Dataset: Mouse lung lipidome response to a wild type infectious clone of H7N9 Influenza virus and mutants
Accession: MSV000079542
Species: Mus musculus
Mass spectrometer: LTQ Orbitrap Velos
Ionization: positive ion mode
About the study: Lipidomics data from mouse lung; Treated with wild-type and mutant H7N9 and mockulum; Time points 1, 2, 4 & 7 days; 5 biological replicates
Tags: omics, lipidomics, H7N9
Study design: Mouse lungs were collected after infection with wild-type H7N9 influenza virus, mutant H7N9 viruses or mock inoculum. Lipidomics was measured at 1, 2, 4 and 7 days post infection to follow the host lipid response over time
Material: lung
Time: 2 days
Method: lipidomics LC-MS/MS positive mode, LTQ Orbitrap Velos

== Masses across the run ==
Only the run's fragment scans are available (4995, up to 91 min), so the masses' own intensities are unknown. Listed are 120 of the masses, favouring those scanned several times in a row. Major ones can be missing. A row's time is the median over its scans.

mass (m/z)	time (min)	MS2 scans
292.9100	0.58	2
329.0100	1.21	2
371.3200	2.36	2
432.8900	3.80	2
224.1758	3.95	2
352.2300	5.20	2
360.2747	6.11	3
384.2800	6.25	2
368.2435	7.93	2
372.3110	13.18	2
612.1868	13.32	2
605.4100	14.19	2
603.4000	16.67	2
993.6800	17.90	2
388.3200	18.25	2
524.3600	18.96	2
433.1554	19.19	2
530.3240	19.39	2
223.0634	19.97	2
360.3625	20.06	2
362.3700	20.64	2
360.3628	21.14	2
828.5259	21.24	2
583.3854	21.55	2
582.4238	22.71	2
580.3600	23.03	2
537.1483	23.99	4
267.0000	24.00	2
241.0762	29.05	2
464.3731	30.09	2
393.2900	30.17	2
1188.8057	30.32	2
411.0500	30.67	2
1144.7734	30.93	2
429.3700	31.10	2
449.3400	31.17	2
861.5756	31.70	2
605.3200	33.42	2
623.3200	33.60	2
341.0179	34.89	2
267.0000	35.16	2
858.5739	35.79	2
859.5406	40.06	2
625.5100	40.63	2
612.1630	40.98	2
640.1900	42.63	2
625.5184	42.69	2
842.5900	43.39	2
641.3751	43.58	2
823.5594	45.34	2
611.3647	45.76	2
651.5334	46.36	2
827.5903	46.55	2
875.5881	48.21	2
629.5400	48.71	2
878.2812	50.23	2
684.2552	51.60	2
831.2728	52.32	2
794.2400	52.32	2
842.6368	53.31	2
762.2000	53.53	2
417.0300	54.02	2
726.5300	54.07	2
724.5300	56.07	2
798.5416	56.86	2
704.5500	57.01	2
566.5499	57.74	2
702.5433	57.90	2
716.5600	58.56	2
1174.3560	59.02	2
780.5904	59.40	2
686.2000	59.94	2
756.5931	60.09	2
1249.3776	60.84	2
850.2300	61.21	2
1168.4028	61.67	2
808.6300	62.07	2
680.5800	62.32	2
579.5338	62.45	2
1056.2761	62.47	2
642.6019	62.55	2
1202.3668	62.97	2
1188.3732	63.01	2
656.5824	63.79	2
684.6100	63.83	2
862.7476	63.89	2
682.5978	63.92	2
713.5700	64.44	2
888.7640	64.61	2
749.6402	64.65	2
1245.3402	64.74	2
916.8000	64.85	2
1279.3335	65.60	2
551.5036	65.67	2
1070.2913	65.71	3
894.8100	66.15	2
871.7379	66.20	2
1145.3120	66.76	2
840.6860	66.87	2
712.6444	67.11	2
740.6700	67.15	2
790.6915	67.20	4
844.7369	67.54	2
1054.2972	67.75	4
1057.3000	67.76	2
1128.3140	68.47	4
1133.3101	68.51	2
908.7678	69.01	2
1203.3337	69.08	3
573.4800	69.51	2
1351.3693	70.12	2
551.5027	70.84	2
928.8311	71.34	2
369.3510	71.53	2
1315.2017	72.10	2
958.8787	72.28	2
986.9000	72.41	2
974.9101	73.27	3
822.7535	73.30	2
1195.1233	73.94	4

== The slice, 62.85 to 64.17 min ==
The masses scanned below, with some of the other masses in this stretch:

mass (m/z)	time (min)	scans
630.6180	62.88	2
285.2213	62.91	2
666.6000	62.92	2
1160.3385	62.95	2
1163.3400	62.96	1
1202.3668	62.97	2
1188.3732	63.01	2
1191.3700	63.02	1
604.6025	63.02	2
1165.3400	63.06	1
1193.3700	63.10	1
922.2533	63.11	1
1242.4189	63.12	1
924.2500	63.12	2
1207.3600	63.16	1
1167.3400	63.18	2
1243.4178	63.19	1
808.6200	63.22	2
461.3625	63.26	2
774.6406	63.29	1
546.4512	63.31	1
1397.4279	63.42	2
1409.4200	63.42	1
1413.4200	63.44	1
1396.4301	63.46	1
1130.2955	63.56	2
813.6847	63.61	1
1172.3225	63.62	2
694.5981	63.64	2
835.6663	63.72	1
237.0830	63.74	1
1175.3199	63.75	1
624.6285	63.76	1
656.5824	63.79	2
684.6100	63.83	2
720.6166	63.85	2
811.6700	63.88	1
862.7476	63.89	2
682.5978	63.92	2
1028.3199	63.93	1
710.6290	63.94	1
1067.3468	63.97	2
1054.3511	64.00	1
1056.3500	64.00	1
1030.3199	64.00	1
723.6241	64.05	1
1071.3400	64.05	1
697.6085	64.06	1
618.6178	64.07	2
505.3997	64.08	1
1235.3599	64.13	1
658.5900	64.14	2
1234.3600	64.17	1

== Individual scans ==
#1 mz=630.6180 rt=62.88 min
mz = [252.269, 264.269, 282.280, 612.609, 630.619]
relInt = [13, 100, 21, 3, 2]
C42H80NO2+; most likely C42H81NO3 as [M+H-H2O]+. No structure assigned. Likely class: Sphingolipids.
Fragment ions: 252.269 C17H34N+; 264.269 C18H34N+; 282.280 C18H36NO+; 630.619 C42H80NO2+ precursor

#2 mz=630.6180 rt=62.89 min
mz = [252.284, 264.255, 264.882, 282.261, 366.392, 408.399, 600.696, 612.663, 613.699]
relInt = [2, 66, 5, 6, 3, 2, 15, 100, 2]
Ion formula C42H80NO2+; adduct and structure open. This scan alone may not settle the call. Some main peaks are unassigned, so the spectrum may be mixed.

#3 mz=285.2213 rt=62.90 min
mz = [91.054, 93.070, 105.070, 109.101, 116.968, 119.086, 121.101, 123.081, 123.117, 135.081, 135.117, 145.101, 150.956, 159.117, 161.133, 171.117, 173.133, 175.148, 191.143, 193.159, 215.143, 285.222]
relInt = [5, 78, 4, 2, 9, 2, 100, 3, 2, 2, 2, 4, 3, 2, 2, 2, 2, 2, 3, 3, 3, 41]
Ion formula C20H29O+; adduct and structure open. Likely class: Prenol lipids.
Fragment ions: 91.054 C7H7+; 93.070 C7H9+; 105.070 C8H9+; 121.101 C9H13+; 145.101 C11H13+; 285.222 C20H29O+ precursor

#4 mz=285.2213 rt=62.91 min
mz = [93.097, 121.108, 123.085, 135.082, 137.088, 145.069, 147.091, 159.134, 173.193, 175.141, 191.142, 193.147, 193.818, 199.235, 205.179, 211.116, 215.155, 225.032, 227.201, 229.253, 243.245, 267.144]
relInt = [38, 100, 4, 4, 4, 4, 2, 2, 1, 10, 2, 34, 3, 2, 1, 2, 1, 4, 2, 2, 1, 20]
Ion formula C20H29O+; adduct and structure open. This scan alone may not settle the call. Some main peaks are unassigned, so the spectrum may be mixed.

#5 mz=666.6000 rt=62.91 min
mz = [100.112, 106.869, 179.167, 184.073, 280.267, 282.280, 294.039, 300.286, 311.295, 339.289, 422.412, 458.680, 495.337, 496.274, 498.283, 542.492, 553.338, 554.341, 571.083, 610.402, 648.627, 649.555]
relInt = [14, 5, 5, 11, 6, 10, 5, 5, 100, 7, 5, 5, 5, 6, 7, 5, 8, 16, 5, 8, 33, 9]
Best ion formula, uncertain: C41H80NO5+.
Fragment ions: 282.280 C18H36NO+; 311.295 C20H39O2+; 339.289 C21H39O3+

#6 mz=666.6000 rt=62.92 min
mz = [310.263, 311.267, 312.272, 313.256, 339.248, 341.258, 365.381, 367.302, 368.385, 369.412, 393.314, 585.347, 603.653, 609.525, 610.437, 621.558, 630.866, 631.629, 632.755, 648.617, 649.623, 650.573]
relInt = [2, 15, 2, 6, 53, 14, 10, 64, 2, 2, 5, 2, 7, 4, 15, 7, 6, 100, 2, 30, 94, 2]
Best ion formula, uncertain: C41H80NO5+. This scan alone may not settle the call. Some main peaks are unassigned, so the spectrum may be mixed.

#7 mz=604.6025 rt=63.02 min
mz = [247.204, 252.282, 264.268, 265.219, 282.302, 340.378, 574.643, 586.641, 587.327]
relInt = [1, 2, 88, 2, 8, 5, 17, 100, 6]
[M+H-H2O]+ of Cer 18:1;O2/22:0, C40H79NO3 (rule-based lipid annotation).

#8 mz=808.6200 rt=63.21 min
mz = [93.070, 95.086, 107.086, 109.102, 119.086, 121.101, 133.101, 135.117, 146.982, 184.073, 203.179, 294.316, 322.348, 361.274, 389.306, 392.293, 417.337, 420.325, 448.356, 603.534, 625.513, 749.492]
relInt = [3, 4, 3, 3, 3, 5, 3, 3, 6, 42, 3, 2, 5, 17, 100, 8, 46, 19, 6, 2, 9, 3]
Ion formula C47H87NO7P+; adduct and structure open. Likely class: Glycerophospholipids.
Fragment ions: 95.086 C7H11+; 121.101 C9H13+; 184.073 C5H15NO4P+; 322.348 C22H44N+; 361.274 C23H37O3+; 389.306 C25H41O3+; 392.293 C20H43NO4P+; 417.337 C27H45O3+; 420.325 C22H47NO4P+; 448.356 C24H51NO4P+

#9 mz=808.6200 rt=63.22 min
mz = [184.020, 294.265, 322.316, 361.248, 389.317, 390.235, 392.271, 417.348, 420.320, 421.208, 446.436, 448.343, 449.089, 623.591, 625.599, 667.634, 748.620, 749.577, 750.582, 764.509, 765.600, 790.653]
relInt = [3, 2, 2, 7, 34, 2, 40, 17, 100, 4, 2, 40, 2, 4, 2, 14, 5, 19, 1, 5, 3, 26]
Best ion formula, uncertain: C47H87NO7P+. This scan alone may not settle the call.

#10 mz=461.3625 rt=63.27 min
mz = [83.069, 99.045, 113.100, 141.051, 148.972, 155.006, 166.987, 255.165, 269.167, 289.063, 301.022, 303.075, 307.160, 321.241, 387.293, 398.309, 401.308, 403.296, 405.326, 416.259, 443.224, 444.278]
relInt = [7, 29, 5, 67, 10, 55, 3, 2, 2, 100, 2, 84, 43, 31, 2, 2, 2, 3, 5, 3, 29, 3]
Ion formula C29H49O4+; adduct and structure open. This scan alone may not settle the call. Some main peaks are unassigned, so the spectrum may be mixed.

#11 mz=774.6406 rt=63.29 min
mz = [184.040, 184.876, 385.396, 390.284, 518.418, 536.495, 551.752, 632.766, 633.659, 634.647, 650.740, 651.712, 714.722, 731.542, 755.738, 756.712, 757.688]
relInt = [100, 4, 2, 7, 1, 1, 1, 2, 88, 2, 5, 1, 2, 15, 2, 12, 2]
Best ion formula, uncertain: C44H89NO7P+. This scan alone may not settle the call.

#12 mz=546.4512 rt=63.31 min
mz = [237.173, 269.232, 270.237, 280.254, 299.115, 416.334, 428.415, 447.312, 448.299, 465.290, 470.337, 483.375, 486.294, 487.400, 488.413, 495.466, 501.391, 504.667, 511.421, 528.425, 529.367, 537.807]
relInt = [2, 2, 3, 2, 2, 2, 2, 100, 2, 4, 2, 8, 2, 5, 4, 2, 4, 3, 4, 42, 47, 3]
Best ion formula, uncertain: C34H60NO4+. This scan alone may not settle the call. Some main peaks are unassigned, so the spectrum may be mixed.

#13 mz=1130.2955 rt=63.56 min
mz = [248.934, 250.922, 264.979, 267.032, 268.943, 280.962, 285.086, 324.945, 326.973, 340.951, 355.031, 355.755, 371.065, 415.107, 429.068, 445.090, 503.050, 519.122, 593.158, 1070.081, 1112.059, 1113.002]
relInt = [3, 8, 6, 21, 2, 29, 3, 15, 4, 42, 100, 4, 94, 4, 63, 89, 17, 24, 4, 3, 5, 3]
Likely siloxane background ion. This scan alone may not settle the call.

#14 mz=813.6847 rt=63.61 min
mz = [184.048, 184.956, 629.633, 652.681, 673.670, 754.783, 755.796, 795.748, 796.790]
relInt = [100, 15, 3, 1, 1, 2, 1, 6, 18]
Best ion formula, uncertain: C47H94N2O6P+. Another ion of the same compound would help confirm this.

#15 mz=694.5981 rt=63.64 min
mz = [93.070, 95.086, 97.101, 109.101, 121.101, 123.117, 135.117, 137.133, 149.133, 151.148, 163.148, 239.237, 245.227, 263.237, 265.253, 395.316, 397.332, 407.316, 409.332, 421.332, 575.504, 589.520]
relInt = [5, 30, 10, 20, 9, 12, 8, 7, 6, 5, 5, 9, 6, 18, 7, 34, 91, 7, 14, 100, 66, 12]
C42H80NO6+; most likely C42H76O6 as [M+NH4]+. No structure assigned.
Fragment ions: 93.070 C7H9+; 95.086 C7H11+; 97.101 C7H13+; 109.101 C8H13+; 121.101 C9H13+; 123.117 C9H15+; 135.117 C10H15+; 137.133 C10H17+; 149.133 C11H17+; 151.148 C11H19+; 163.148 C12H19+; 239.237 C16H31O+; 245.227 C18H29+; 263.237 C18H31O+; 265.253 C18H33O+; 395.316 C24H43O4+; 397.332 C24H45O4+; 407.316 C25H43O4+; 409.332 C25H45O4+; 421.332 C26H45O4+; 575.504 C37H67O4+; 589.520 C38H69O4+

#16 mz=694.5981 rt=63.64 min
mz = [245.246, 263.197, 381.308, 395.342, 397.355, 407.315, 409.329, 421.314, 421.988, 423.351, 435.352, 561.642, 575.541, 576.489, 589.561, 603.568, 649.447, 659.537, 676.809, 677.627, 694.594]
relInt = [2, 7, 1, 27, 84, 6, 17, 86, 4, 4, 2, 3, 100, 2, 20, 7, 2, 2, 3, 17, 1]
Ion formula C42H80NO6+; adduct and structure open. Likely class: Glycerolipids. This scan alone may not settle the call.
Fragment ions: 407.315 C25H43O4+; 575.541 C38H71O3+; 694.594 C42H80NO6+ precursor

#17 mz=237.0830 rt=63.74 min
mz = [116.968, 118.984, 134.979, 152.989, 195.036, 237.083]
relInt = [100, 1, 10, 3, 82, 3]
Likely inorganic or metal-containing ion.

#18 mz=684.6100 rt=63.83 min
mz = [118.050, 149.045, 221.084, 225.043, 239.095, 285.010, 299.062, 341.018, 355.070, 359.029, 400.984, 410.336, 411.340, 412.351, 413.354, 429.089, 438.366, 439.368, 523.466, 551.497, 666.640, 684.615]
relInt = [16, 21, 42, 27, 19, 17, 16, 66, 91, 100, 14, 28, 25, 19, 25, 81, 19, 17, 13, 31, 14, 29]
Small ions: 118.050 C4H8NO3+.

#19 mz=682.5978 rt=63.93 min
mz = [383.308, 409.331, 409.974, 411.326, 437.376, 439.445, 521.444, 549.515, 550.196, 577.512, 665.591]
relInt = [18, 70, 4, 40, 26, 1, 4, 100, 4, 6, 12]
Ion formula C41H80NO6+; adduct and structure open.

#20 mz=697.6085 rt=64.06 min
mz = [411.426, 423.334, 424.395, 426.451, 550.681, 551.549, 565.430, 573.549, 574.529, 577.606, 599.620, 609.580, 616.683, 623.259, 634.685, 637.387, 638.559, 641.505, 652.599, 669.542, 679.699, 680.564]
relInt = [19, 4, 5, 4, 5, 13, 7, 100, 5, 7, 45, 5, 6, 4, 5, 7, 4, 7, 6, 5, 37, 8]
Likely inorganic or metal-containing ion.

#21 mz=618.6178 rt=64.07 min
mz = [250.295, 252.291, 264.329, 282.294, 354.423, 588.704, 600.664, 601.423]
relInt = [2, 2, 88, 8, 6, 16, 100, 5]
Ion formula C41H80NO2+; adduct and structure open. This scan alone may not settle the call. Some main peaks are unassigned, so the spectrum may be mixed.

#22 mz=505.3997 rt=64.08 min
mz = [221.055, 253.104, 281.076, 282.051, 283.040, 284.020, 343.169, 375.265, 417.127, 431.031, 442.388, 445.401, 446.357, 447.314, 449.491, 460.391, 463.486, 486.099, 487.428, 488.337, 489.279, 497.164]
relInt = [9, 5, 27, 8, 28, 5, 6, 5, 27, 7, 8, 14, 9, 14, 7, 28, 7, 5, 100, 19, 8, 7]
Best ion formula, uncertain: C30H53N2O4+. This scan alone may not settle the call.

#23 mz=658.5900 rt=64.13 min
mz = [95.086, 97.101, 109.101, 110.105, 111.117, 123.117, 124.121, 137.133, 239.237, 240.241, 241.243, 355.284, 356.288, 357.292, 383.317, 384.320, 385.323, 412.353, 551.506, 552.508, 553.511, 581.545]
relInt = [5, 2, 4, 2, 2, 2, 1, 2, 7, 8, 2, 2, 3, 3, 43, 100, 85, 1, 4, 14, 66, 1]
Best ion formula, uncertain: C39H78NO6+. What was isolated is the M+2 isotope of that ion.

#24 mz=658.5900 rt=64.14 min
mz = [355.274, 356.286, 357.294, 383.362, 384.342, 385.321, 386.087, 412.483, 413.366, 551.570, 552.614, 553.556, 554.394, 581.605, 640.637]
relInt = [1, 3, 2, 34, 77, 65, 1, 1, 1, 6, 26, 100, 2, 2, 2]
Best ion formula, uncertain: C39H78NO6+. What was isolated is the M+2 isotope of that ion.

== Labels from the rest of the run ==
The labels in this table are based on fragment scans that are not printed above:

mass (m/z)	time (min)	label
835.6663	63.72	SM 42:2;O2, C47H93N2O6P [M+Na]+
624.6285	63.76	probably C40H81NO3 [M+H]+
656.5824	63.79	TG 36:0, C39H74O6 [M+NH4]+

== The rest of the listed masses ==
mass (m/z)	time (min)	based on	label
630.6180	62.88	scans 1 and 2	probably C42H81NO3 [M+H-H2O]+
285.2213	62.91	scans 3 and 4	C20H29O+
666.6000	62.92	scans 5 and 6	tentatively C41H80NO5+
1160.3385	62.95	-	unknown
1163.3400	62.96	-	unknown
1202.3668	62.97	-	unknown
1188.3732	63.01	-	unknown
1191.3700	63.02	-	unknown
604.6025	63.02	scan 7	Cer 18:1;O2/22:0, C40H79NO3 [M+H-H2O]+
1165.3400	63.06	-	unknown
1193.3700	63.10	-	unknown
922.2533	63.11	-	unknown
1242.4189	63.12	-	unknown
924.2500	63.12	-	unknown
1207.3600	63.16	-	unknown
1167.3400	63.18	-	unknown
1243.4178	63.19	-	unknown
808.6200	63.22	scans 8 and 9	C47H87NO7P+
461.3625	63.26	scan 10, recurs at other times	probably C29H49O4+ (the spectrum may be mixed) (perhaps background, or a peak's tail)
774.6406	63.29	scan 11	tentatively C44H89NO7P+
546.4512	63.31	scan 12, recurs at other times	tentatively C34H60NO4+ (the spectrum may be mixed) (perhaps background, or a peak's tail)
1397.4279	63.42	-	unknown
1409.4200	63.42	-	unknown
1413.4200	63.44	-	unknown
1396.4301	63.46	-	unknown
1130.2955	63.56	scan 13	probably a siloxane background ion
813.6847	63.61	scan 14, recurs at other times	tentatively C47H94N2O6P+ (perhaps background, or a peak's tail)
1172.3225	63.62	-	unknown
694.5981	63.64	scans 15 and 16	probably C42H76O6 [M+NH4]+
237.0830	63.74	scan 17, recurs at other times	probably an inorganic or metal-containing ion (perhaps background, or a peak's tail)
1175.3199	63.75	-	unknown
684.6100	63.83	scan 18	unknown
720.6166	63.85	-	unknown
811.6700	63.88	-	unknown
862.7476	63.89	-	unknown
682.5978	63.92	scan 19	probably C41H80NO6+
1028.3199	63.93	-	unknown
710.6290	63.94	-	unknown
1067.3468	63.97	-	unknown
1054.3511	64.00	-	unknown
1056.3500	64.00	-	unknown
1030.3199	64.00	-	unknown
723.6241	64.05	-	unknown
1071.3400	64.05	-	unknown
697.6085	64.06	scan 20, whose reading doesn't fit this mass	unknown
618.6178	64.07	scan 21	probably C41H80NO2+ (the spectrum may be mixed)
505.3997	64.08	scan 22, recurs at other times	tentatively C30H53N2O4+ (perhaps background, or a peak's tail)
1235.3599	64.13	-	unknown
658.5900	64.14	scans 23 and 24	perhaps an isotope peak of C39H78NO6+
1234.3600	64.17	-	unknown